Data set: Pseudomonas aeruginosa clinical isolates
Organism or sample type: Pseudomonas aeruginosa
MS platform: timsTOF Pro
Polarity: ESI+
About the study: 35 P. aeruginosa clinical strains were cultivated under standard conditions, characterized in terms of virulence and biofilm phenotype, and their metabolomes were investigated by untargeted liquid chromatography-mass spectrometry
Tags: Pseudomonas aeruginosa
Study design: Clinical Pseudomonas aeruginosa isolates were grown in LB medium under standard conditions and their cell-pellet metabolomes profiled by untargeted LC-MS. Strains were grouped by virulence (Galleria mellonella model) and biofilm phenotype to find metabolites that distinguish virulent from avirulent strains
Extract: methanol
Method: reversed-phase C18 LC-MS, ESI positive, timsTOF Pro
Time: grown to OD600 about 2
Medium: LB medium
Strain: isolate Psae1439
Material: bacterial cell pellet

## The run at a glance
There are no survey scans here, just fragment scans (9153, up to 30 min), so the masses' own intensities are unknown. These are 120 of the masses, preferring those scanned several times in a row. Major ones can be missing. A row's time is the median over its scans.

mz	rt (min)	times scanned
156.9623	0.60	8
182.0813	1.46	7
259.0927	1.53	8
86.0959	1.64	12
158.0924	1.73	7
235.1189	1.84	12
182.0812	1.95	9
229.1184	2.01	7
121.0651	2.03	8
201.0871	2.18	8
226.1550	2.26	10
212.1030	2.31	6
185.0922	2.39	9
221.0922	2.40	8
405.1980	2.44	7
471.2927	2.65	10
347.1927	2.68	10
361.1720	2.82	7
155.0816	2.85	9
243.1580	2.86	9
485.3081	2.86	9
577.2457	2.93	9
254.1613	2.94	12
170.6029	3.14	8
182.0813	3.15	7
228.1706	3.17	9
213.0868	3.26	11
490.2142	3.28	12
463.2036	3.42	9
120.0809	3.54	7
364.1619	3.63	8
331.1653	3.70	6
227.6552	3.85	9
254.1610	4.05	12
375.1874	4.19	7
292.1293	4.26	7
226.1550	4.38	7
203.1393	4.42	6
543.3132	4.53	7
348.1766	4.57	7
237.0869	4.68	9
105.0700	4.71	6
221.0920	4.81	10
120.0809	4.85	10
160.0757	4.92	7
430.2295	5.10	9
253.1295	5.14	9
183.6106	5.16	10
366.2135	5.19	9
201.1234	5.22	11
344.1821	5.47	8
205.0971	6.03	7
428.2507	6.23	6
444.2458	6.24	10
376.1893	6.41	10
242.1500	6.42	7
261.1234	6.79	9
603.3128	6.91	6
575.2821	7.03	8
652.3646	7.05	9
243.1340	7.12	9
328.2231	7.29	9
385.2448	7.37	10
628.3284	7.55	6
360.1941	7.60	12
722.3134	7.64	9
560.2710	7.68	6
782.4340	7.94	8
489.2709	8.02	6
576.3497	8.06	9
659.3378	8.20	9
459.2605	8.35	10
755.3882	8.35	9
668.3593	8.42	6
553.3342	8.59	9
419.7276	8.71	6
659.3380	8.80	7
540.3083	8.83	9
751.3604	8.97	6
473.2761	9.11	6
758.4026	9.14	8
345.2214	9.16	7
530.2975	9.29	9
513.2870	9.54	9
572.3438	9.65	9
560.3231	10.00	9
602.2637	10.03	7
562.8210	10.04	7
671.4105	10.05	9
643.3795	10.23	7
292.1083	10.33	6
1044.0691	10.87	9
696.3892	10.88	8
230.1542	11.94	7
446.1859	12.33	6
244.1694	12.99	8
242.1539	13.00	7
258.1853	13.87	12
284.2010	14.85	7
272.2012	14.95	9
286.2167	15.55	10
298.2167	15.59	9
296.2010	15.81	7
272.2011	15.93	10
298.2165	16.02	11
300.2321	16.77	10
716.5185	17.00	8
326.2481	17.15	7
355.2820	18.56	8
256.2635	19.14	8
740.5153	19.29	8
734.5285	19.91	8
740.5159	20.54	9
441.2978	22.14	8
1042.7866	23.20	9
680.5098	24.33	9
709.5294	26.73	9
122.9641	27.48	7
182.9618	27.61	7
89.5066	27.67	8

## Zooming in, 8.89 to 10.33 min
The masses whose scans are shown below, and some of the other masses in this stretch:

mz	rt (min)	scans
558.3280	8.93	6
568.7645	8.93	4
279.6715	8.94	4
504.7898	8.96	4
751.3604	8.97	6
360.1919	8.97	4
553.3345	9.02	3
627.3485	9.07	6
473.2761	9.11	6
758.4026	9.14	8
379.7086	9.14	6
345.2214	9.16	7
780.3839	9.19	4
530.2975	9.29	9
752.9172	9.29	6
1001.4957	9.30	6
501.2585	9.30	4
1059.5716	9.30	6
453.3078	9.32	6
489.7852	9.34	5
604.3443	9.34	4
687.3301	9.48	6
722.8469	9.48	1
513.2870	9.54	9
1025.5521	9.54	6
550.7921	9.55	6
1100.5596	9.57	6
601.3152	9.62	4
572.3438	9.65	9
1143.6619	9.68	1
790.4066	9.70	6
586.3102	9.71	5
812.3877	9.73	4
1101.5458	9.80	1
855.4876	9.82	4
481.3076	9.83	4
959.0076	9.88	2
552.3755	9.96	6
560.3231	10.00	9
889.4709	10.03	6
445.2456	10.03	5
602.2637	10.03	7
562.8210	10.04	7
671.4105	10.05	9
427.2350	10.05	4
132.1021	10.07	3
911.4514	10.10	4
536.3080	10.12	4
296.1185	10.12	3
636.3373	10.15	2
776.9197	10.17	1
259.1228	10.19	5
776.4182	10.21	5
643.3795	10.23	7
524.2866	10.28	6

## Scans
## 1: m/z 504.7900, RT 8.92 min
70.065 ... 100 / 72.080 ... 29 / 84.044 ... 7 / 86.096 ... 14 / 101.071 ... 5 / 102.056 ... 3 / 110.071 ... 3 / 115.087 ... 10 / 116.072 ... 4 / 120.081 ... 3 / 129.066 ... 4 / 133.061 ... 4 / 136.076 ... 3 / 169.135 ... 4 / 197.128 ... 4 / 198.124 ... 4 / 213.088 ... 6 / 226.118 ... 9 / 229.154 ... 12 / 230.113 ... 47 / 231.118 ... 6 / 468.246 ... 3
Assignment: Fragments with one fitting formula: 115.087 C5H11N2O+, 86.096 C5H12N+, 84.044 C4H6NO+, 70.065 C4H8N+. No formula scored well. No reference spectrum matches.

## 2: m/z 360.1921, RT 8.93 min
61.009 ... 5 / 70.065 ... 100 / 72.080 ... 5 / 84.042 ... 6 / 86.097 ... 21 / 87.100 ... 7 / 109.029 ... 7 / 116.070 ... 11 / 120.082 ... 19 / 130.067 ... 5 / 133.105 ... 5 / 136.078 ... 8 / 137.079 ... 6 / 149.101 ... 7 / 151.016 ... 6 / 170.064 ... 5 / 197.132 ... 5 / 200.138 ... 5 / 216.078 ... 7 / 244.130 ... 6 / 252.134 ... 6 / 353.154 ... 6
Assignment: Tentative composition C19H26N3O4+. May be an in-source fragment. Estimated probability 0.83.
Assigned peaks: 70.065 C4H8N+ | 86.097 C5H12N+ | 109.029 C6H5O2+ | 120.082 C8H10N+ | 197.132 C15H17+ | 244.130 C10H18N3O4+ | 252.134 C12H18N3O3+

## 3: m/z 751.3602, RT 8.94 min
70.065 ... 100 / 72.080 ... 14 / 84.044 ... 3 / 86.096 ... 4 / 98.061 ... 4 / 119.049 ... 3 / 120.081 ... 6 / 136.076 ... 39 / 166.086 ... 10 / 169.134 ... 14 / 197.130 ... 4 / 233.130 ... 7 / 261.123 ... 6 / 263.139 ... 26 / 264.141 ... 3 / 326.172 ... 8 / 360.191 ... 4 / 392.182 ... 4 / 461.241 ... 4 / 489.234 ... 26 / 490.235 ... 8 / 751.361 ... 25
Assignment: Fragments with one fitting formula: 169.134 C9H17N2O+, 136.076 C8H10NO+, 120.081 C8H10N+, 72.080 C4H10N+, 70.065 C4H8N+. No formula scored well. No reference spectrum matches.

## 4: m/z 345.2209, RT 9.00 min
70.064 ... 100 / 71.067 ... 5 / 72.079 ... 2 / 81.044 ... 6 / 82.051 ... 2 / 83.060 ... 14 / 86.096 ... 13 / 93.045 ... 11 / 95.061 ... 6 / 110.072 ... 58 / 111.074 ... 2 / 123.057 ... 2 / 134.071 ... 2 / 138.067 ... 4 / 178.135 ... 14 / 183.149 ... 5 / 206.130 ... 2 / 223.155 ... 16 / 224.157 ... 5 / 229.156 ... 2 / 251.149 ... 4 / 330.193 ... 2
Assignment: Fragments with one fitting formula: 95.061 C5H7N2+, 93.045 C5H5N2+, 83.060 C4H7N2+, 81.044 C4H5N2+. No formula scored well. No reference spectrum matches.

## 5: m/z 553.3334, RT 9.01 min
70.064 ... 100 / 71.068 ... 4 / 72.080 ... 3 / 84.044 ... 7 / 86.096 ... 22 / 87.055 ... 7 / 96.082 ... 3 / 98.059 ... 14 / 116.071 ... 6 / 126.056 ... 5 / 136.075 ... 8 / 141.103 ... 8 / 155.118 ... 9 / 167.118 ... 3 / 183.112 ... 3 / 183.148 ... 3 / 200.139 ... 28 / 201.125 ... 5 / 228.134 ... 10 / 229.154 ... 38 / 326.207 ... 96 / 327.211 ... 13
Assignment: Tentatively CCC(C)C(NC(=O)C(N)CC(N)=O)C(=O)N1CCCC1C(=O)N1CCCC1C(=O)NC(CC(C)C)C(=O)O or a related isomer (C26H44N6O7, [M+H]+). Estimated probability 0.53.
Assigned peaks: 70.064 C4H8N+ | 84.044 C4H6NO+ | 86.096 C5H12N+ | 87.055 C3H7N2O+ | 98.059 C5H8NO+ | 116.071 C5H10NO2+ | 136.075 C8H10NO+ | 141.103 C7H13N2O+ | 155.118 C8H15N2O+ | 200.139 C9H18N3O2+ | 201.125 C9H17N2O3+ | 228.134 C10H18N3O3+ | 229.154 C11H21N2O3+ | 326.207 C16H28N3O4+

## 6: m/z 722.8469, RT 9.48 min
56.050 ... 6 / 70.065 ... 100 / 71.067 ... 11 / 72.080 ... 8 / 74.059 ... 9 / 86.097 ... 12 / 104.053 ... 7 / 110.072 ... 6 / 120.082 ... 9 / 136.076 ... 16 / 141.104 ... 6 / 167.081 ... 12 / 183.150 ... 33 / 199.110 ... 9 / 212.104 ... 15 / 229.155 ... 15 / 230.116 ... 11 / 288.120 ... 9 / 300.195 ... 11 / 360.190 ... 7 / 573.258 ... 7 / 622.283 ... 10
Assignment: Fragments with one fitting formula: 72.080 C4H10N+, 70.065 C4H8N+, 56.050 C3H6N+. No formula scored well. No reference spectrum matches.

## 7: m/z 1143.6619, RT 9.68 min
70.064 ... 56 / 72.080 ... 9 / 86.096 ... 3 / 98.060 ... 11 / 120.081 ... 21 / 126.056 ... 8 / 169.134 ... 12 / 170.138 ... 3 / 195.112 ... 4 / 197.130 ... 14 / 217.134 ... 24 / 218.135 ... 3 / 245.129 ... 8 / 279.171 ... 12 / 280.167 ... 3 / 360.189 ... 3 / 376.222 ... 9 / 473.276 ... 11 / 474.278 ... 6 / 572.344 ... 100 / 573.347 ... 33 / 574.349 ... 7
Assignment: Fragments with one fitting formula: 169.134 C9H17N2O+, 126.056 C6H8NO2+, 120.081 C8H10N+, 98.060 C5H8NO+, 72.080 C4H10N+, 70.064 C4H8N+. No formula scored well. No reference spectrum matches.

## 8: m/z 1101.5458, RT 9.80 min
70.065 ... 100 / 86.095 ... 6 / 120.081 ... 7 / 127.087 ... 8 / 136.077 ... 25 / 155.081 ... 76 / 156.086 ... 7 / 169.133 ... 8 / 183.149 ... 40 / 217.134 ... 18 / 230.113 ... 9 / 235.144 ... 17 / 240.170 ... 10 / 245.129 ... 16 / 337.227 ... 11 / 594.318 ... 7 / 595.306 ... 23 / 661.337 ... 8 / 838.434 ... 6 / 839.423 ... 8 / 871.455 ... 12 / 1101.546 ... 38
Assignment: Fragments with one fitting formula: 136.077 C8H10NO+, 127.087 C6H11N2O+, 120.081 C8H10N+, 70.065 C4H8N+. No formula scored well. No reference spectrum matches.

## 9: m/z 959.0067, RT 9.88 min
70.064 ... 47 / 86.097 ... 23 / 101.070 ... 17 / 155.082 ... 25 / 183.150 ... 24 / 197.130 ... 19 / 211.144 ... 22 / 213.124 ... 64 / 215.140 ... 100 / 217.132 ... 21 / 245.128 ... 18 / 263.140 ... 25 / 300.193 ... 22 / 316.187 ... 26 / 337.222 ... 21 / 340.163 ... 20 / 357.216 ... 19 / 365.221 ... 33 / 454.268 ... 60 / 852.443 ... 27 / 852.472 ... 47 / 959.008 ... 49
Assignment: Fragments with one fitting formula: 101.070 C4H9N2O+, 86.097 C5H12N+, 70.064 C4H8N+. No formula scored well. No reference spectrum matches.

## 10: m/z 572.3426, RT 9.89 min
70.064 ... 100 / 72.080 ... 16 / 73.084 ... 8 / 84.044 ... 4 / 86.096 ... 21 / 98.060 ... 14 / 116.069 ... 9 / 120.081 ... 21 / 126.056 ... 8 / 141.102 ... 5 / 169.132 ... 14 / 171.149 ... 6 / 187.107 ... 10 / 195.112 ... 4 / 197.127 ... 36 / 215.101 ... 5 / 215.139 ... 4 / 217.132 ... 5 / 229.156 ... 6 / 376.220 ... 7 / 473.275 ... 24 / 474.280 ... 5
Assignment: Tentatively CC(C)CC(NC(=O)C(Cc1ccccc1)NC(=O)C1CCCN1C(=O)C1CCCN1C(=O)C(N)C(C)C)C(=O)O or a related isomer (C30H45N5O6, [M+H]+). Estimated probability 0.52.
Candidates for C30H45N5O6 [M+H]+, with the chance of each: CC(C)CC(NC(=O)C(Cc1ccccc1)NC(=O)C1CCCN1C(=O)C1CCCN1C(=O)C(N)C(C)C)C(=O)O, p=24% | CCC(C)C(NC(=O)C(Cc1ccccc1)NC(=O)C1CCCN1C(=O)C1CCCN1C(=O)C(N)C(C)C)C(=O)O (in silico), p=6% | other, p=70%
Assigned peaks: 70.064 C4H8N+ | 72.080 C4H10N+ | 84.044 C4H6NO+ | 86.096 C5H12N+ | 98.060 C5H8NO+ | 120.081 C8H10N+ | 126.056 C6H8NO2+ | 141.102 C7H13N2O+ | 171.149 C9H19N2O+ | 195.112 C10H15N2O2+ | 197.127 C8H15N5O+• | 215.139 C10H19N2O3+ | 229.156 C11H21N2O3+ | 376.220 C15H30N5O6+ | 473.275 C25H37N4O5+

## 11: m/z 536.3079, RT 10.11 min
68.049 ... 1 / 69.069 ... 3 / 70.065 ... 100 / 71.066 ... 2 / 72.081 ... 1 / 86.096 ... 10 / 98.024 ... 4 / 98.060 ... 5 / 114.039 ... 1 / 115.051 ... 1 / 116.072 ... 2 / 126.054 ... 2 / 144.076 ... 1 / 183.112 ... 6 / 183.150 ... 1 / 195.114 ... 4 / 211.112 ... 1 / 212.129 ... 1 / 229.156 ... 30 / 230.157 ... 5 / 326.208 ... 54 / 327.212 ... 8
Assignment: C26H42N5O7+; most likely C26H41N5O7 as [M+H]+. No structure assigned. Estimated probability 0.98. Likely class: Polypeptides.
Candidates for C26H41N5O7 [M+H]+, with the chance of each: CC(C)CC(NC(=O)C1CCCN1C(=O)C1CCCN1C(=O)C(NC(=O)C1CCC(=O)N1)C(C)C)C(=O)O (in silico), p=8% | CCC(C)C(NC(=O)C1CCCN1C(=O)C1CCCN1C(=O)C(NC(=O)C1CCC(=O)N1)C(C)C)C(=O)O (in silico), p=5% | other, p=87%
Assigned peaks: 70.065 C4H8N+ | 86.096 C5H12N+ | 98.024 C4H4NO2+ | 98.060 C5H8NO+ | 229.156 C11H21N2O3+ | 326.208 C16H28N3O4+

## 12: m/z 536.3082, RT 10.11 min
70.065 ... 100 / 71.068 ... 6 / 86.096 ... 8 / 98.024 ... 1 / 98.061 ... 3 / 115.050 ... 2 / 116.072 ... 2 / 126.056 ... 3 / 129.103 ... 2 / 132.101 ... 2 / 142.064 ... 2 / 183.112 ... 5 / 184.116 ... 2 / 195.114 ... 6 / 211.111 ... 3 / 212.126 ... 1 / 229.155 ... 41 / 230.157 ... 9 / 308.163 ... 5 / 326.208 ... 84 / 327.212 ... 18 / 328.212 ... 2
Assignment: C26H42N5O7+; most likely C26H41N5O7 as [M+H]+. No structure assigned. Estimated probability 0.98.
Candidates for C26H41N5O7 [M+H]+, with the chance of each: CC(C)CC(NC(=O)C1CCCN1C(=O)C1CCCN1C(=O)C(NC(=O)C1CCC(=O)N1)C(C)C)C(=O)O (in silico), p=8% | CCC(C)C(NC(=O)C1CCCN1C(=O)C1CCCN1C(=O)C(NC(=O)C1CCC(=O)N1)C(C)C)C(=O)O (in silico), p=5% | other, p=87%
Assigned peaks: 70.065 C4H8N+ | 86.096 C5H12N+ | 229.155 C11H21N2O3+ | 326.208 C16H28N3O4+

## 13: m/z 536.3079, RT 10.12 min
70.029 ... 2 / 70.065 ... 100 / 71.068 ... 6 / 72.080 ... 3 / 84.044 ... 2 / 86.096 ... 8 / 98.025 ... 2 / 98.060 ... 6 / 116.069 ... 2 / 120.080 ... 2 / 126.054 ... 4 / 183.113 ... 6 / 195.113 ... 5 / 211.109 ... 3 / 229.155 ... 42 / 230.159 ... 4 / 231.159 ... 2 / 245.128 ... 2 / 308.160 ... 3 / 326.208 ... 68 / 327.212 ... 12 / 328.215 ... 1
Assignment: C26H42N5O7+; most likely C26H41N5O7 as [M+H]+. No structure assigned. Estimated probability 0.98.
Candidates for C26H41N5O7 [M+H]+, with the chance of each: CC(C)CC(NC(=O)C1CCCN1C(=O)C1CCCN1C(=O)C(NC(=O)C1CCC(=O)N1)C(C)C)C(=O)O (in silico), p=8% | CCC(C)C(NC(=O)C1CCCN1C(=O)C1CCCN1C(=O)C(NC(=O)C1CCC(=O)N1)C(C)C)C(=O)O (in silico), p=5% | other, p=87%
Assigned peaks: 70.065 C4H8N+ | 86.096 C5H12N+ | 98.060 C5H8NO+ | 183.113 C9H15N2O2+ | 195.113 C10H15N2O2+ | 229.155 C11H21N2O3+ | 326.208 C16H28N3O4+

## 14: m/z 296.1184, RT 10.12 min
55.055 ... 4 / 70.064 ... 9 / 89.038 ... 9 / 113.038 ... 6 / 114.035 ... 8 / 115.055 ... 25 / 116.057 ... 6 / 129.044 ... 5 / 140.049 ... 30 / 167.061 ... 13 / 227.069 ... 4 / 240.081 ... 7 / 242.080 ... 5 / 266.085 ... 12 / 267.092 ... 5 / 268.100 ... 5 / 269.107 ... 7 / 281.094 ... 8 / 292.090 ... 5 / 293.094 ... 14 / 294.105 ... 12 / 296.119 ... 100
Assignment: The ion is C20H14N3+. Estimated probability 0.93.
Assigned peaks: 113.038 C9H5+ | 115.055 C9H7+ | 140.049 C10H6N+ | 167.061 C11H7N2+ | 240.081 C18H10N+ | 266.085 C19H10N2+• | 267.092 C19H11N2+ | 268.100 C19H12N2+• | 269.107 C19H13N2+ | 281.094 C19H11N3+• | 296.119 precursor

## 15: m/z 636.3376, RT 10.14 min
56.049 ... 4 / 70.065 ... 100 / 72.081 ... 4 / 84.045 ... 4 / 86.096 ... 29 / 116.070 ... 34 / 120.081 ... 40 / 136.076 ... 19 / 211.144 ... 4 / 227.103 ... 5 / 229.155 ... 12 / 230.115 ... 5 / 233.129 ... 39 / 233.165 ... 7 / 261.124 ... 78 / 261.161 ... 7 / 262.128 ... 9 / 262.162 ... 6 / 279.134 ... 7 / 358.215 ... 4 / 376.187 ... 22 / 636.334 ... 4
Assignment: C34H46N5O7+; most likely C34H45N5O7 as [M+H]+. No structure assigned. Estimated probability 0.97.
Candidates for C34H45N5O7 [M+H]+, with the chance of each: CCC(C)C(NC(=O)C(N)Cc1ccccc1)C(=O)N1CCCC1C(=O)NC(Cc1ccc(O)cc1)C(=O)N1CCCC1C(=O)O (in silico), p=7% | CC(C)CC(NC(=O)C(N)Cc1ccccc1)C(=O)N1CCCC1C(=O)NC(Cc1ccc(O)cc1)C(=O)N1CCCC1C(=O)O (in silico), p=3% | other, p=90%
Assigned peaks: 56.049 C3H6N+ | 70.065 C4H8N+ | 72.081 C4H10N+ | 86.096 C5H12N+ | 116.070 C5H10NO2+ | 120.081 C8H10N+ | 136.076 C8H10NO+ | 211.144 C11H19N2O2+ | 227.103 C10H15N2O4+ | 229.155 C11H21N2O3+ | 233.129 C13H17N2O2+ | 233.165 C14H21N2O+ | 261.124 C14H17N2O3+ | 261.161 C15H21N2O2+ | 279.134 C14H19N2O4+ | 376.187 C19H26N3O5+ | 636.334 precursor

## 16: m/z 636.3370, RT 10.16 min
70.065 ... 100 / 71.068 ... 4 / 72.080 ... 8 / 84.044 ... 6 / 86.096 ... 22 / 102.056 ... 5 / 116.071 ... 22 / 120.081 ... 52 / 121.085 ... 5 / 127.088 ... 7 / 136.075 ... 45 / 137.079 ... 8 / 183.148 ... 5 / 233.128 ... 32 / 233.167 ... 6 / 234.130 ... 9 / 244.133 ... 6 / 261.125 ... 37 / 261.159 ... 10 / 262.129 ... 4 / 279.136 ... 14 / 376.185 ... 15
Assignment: C34H46N5O7+; most likely C34H45N5O7 as [M+H]+. No structure assigned. Estimated probability 0.95.
Candidates for C34H45N5O7 [M+H]+, with the chance of each: CCC(C)C(NC(=O)C(N)Cc1ccccc1)C(=O)N1CCCC1C(=O)NC(Cc1ccc(O)cc1)C(=O)N1CCCC1C(=O)O (in silico), p=7% | CC(C)CC(NC(=O)C(N)Cc1ccccc1)C(=O)N1CCCC1C(=O)NC(Cc1ccc(O)cc1)C(=O)N1CCCC1C(=O)O (in silico), p=3% | other, p=90%
Assigned peaks: 70.065 C4H8N+ | 72.080 C4H10N+ | 84.044 C4H6NO+ | 86.096 C5H12N+ | 102.056 C4H8NO2+ | 116.071 C5H10NO2+ | 120.081 C8H10N+ | 127.088 C6H11N2O+ | 136.075 C8H10NO+ | 233.128 C13H17N2O2+ | 244.133 C15H18NO2+ | 261.125 C14H17N2O3+ | 279.136 C17H17N3O+• | 376.185 C19H26N3O5+

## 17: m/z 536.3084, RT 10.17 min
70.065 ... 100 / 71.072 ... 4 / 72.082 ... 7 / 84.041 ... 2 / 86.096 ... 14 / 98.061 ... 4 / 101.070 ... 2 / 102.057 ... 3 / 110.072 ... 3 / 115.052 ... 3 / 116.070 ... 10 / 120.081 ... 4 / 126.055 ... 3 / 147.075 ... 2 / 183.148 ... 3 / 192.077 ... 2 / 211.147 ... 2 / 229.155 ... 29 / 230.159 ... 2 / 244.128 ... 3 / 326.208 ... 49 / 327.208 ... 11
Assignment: C26H42N5O7+; most likely C26H41N5O7 as [M+H]+. No structure assigned. Estimated probability 0.94.
Candidates for C26H41N5O7 [M+H]+, with the chance of each: CC(C)CC(NC(=O)C1CCCN1C(=O)C1CCCN1C(=O)C(NC(=O)C1CCC(=O)N1)C(C)C)C(=O)O (in silico), p=8% | CCC(C)C(NC(=O)C1CCCN1C(=O)C1CCCN1C(=O)C(NC(=O)C1CCC(=O)N1)C(C)C)C(=O)O (in silico), p=5% | other, p=87%
Assigned peaks: 70.065 C4H8N+ | 72.082 C4H10N+ | 86.096 C5H12N+ | 116.070 C5H10NO2+ | 229.155 C11H21N2O3+ | 326.208 C16H28N3O4+ | 327.208 C20H27N2O2+

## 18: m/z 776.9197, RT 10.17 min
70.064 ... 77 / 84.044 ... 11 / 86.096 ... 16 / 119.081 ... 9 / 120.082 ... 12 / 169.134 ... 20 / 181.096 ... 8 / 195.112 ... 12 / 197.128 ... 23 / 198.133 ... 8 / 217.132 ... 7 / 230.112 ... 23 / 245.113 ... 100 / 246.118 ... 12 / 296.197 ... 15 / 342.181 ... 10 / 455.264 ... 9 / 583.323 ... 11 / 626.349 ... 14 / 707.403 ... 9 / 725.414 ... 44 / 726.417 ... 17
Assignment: Fragments with one fitting formula: 169.134 C9H17N2O+, 119.081 C4H11N2O2+, 86.096 C5H12N+, 84.044 C4H6NO+. No formula scored well. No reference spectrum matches.

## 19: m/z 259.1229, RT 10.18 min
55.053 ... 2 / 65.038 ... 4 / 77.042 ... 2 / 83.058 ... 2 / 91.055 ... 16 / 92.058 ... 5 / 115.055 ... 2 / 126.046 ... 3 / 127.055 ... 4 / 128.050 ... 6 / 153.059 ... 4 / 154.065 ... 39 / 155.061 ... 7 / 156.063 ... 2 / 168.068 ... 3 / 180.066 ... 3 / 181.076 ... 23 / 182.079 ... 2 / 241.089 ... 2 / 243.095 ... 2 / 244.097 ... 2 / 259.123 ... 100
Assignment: C18H15N2+; most likely C18H14N2 as [M+H]+. No structure assigned. Estimated probability 0.94.
Candidates for C18H14N2 [M+H]+, with the chance of each: 1-benzyl-9H-pyrido[3,4-b]indole, c1ccc(Cc2nccc3c2[nH]c2ccccc23)cc1, p=25% | Marinoquinoline C, c1ccc(Cc2nc3ccccc3c3cc[nH]c23)cc1, p=8% | other, p=67%
Assigned peaks: 55.053 C4H7+ | 65.038 C5H5+ | 91.055 C7H7+ | 115.055 C9H7+ | 128.050 C9H6N+ | 154.065 C11H8N+ | 155.061 C10H7N2+ | 181.076 C12H9N2+ | 259.123 precursor

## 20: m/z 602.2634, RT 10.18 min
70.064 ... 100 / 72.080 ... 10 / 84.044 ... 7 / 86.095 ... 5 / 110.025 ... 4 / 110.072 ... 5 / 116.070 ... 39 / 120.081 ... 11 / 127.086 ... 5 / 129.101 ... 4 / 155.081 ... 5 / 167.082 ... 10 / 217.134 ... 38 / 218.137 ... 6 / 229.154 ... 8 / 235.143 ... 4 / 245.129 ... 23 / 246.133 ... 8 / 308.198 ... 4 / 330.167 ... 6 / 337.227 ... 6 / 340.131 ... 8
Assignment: C29H40N5O7S+; most likely C29H39N5O7S as [M+H]+. No structure assigned. Estimated probability 0.94.
Candidates for C29H39N5O7S [M+H]+, with the chance of each: CSCCC(NC(=O)C1CCC(=O)N1)C(=O)N1CCCC1C(=O)NC(Cc1ccccc1)C(=O)N1CCCC1C(=O)O (in silico), p=21% | other, p=79%
Assigned peaks: 70.064 C4H8N+ | 72.080 C4H10N+ | 84.044 C4H6NO+ | 110.072 C5H8N3+ | 116.070 C5H10NO2+ | 120.081 C8H10N+ | 155.081 C7H11N2O2+ | 167.082 C8H11N2O2+ | 217.134 C13H17N2O+ | 235.143 C13H19N2O2+ | 245.129 C14H17N2O2+ | 340.131 C15H22N3O4S+

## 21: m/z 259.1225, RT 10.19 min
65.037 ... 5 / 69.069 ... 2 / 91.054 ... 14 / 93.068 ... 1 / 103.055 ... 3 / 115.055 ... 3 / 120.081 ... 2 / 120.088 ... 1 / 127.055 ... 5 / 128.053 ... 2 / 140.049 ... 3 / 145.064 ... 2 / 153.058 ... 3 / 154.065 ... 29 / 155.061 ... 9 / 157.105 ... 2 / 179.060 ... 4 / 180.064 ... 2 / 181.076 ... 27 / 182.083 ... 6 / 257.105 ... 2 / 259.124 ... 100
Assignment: C18H15N2+; most likely C18H14N2 as [M+H]+. No structure assigned. Estimated probability 0.95.
Candidates for C18H14N2 [M+H]+, with the chance of each: 1-benzyl-9H-pyrido[3,4-b]indole, c1ccc(Cc2nccc3c2[nH]c2ccccc23)cc1, p=25% | Marinoquinoline C, c1ccc(Cc2nc3ccccc3c3cc[nH]c23)cc1, p=8% | other, p=67%
Assigned peaks: 91.054 C7H7+ | 103.055 C8H7+ | 115.055 C9H7+ | 120.081 C8H10N+ | 127.055 C10H7+ | 140.049 C10H6N+ | 154.065 C11H8N+ | 155.061 C10H7N2+ | 179.060 C12H7N2+ | 181.076 C12H9N2+ | 259.124 precursor

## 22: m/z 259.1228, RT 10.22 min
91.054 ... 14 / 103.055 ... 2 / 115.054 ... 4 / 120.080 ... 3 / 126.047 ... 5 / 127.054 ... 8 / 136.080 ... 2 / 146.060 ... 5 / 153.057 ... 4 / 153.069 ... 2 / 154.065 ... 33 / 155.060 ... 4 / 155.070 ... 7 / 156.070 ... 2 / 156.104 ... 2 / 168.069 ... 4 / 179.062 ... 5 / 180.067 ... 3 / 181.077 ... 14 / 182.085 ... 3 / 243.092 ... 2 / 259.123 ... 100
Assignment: C18H15N2+; most likely C18H14N2 as [M+H]+. No structure assigned. Estimated probability 0.90.
Candidates for C18H14N2 [M+H]+, with the chance of each: 1-benzyl-9H-pyrido[3,4-b]indole, c1ccc(Cc2nccc3c2[nH]c2ccccc23)cc1, p=24% | Marinoquinoline C, c1ccc(Cc2nc3ccccc3c3cc[nH]c23)cc1, p=8% | other, p=68%
Assigned peaks: 91.054 C7H7+ | 103.055 C8H7+ | 115.054 C9H7+ | 120.080 C8H10N+ | 126.047 C10H6+• | 127.054 C10H7+ | 153.057 C11H7N+• | 154.065 C11H8N+ | 155.060 C10H7N2+ | 168.069 C11H8N2+• | 243.092 C17H11N2+ | 259.123 precursor

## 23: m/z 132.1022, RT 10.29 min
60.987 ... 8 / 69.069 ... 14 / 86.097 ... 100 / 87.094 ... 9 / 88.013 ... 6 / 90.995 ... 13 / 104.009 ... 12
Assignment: C6H14NO2+; most likely C6H13NO2 as [M+H]+. No structure assigned. Estimated probability 0.99.
Candidates for C6H13NO2 [M+H]+, with the chance of each: Leucine, CC(C)CC(N)C(=O)O, p=37% | Isoleucine, CCC(C)C(N)C(=O)O, p=9% | Norleucine, CCCCC(N)C(=O)O, p=8% | other, p=46%
Assigned peaks: 86.097 C5H12N+

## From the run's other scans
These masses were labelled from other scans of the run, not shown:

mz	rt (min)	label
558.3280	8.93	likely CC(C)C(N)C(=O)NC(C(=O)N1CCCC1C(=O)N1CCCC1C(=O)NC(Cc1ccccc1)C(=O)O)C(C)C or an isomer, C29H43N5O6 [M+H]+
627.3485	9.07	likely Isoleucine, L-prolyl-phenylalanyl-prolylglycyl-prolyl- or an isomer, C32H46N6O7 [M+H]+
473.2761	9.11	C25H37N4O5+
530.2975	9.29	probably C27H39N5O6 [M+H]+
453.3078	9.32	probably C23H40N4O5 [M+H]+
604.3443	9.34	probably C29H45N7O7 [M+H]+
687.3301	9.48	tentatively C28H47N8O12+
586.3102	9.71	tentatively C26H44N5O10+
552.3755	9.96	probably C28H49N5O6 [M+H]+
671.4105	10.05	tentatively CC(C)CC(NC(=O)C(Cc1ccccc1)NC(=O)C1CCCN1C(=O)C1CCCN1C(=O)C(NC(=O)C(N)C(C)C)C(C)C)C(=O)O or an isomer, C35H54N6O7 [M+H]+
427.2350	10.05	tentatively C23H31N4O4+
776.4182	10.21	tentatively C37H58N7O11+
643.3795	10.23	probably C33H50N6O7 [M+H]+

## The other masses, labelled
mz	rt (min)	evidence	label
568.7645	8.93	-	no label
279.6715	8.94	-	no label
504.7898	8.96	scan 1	no label
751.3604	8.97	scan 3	no label
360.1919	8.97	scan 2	tentatively C19H26N3O4+
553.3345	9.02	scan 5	tentatively CCC(C)C(NC(=O)C(N)CC(N)=O)C(=O)N1CCCC1C(=O)N1CCCC1C(=O)NC(CC(C)C)C(=O)O or an isomer, C26H44N6O7 [M+H]+
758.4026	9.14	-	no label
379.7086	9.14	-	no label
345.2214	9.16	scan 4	no label
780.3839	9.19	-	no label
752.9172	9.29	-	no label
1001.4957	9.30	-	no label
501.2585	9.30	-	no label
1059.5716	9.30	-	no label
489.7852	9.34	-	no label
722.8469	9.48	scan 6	no label
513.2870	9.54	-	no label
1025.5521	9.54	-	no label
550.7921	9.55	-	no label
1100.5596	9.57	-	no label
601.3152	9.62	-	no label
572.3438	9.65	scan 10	tentatively CC(C)CC(NC(=O)C(Cc1ccccc1)NC(=O)C1CCCN1C(=O)C1CCCN1C(=O)C(N)C(C)C)C(=O)O or an isomer, C30H45N5O6 [M+H]+
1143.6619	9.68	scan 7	no label
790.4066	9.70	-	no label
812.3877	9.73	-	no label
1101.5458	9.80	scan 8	no label
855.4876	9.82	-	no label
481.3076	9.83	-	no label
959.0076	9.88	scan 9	no label
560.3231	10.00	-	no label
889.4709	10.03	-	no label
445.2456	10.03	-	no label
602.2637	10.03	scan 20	probably C29H39N5O7S [M+H]+
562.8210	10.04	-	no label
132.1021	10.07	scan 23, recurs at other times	probably C6H13NO2 [M+H]+ (perhaps background, or a peak's tail)
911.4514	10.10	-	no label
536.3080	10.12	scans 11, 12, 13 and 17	probably C26H41N5O7 [M+H]+
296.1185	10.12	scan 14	C20H14N3+
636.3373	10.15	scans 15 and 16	probably C34H45N5O7 [M+H]+
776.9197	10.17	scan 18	no label
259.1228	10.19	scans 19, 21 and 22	probably C18H14N2 [M+H]+
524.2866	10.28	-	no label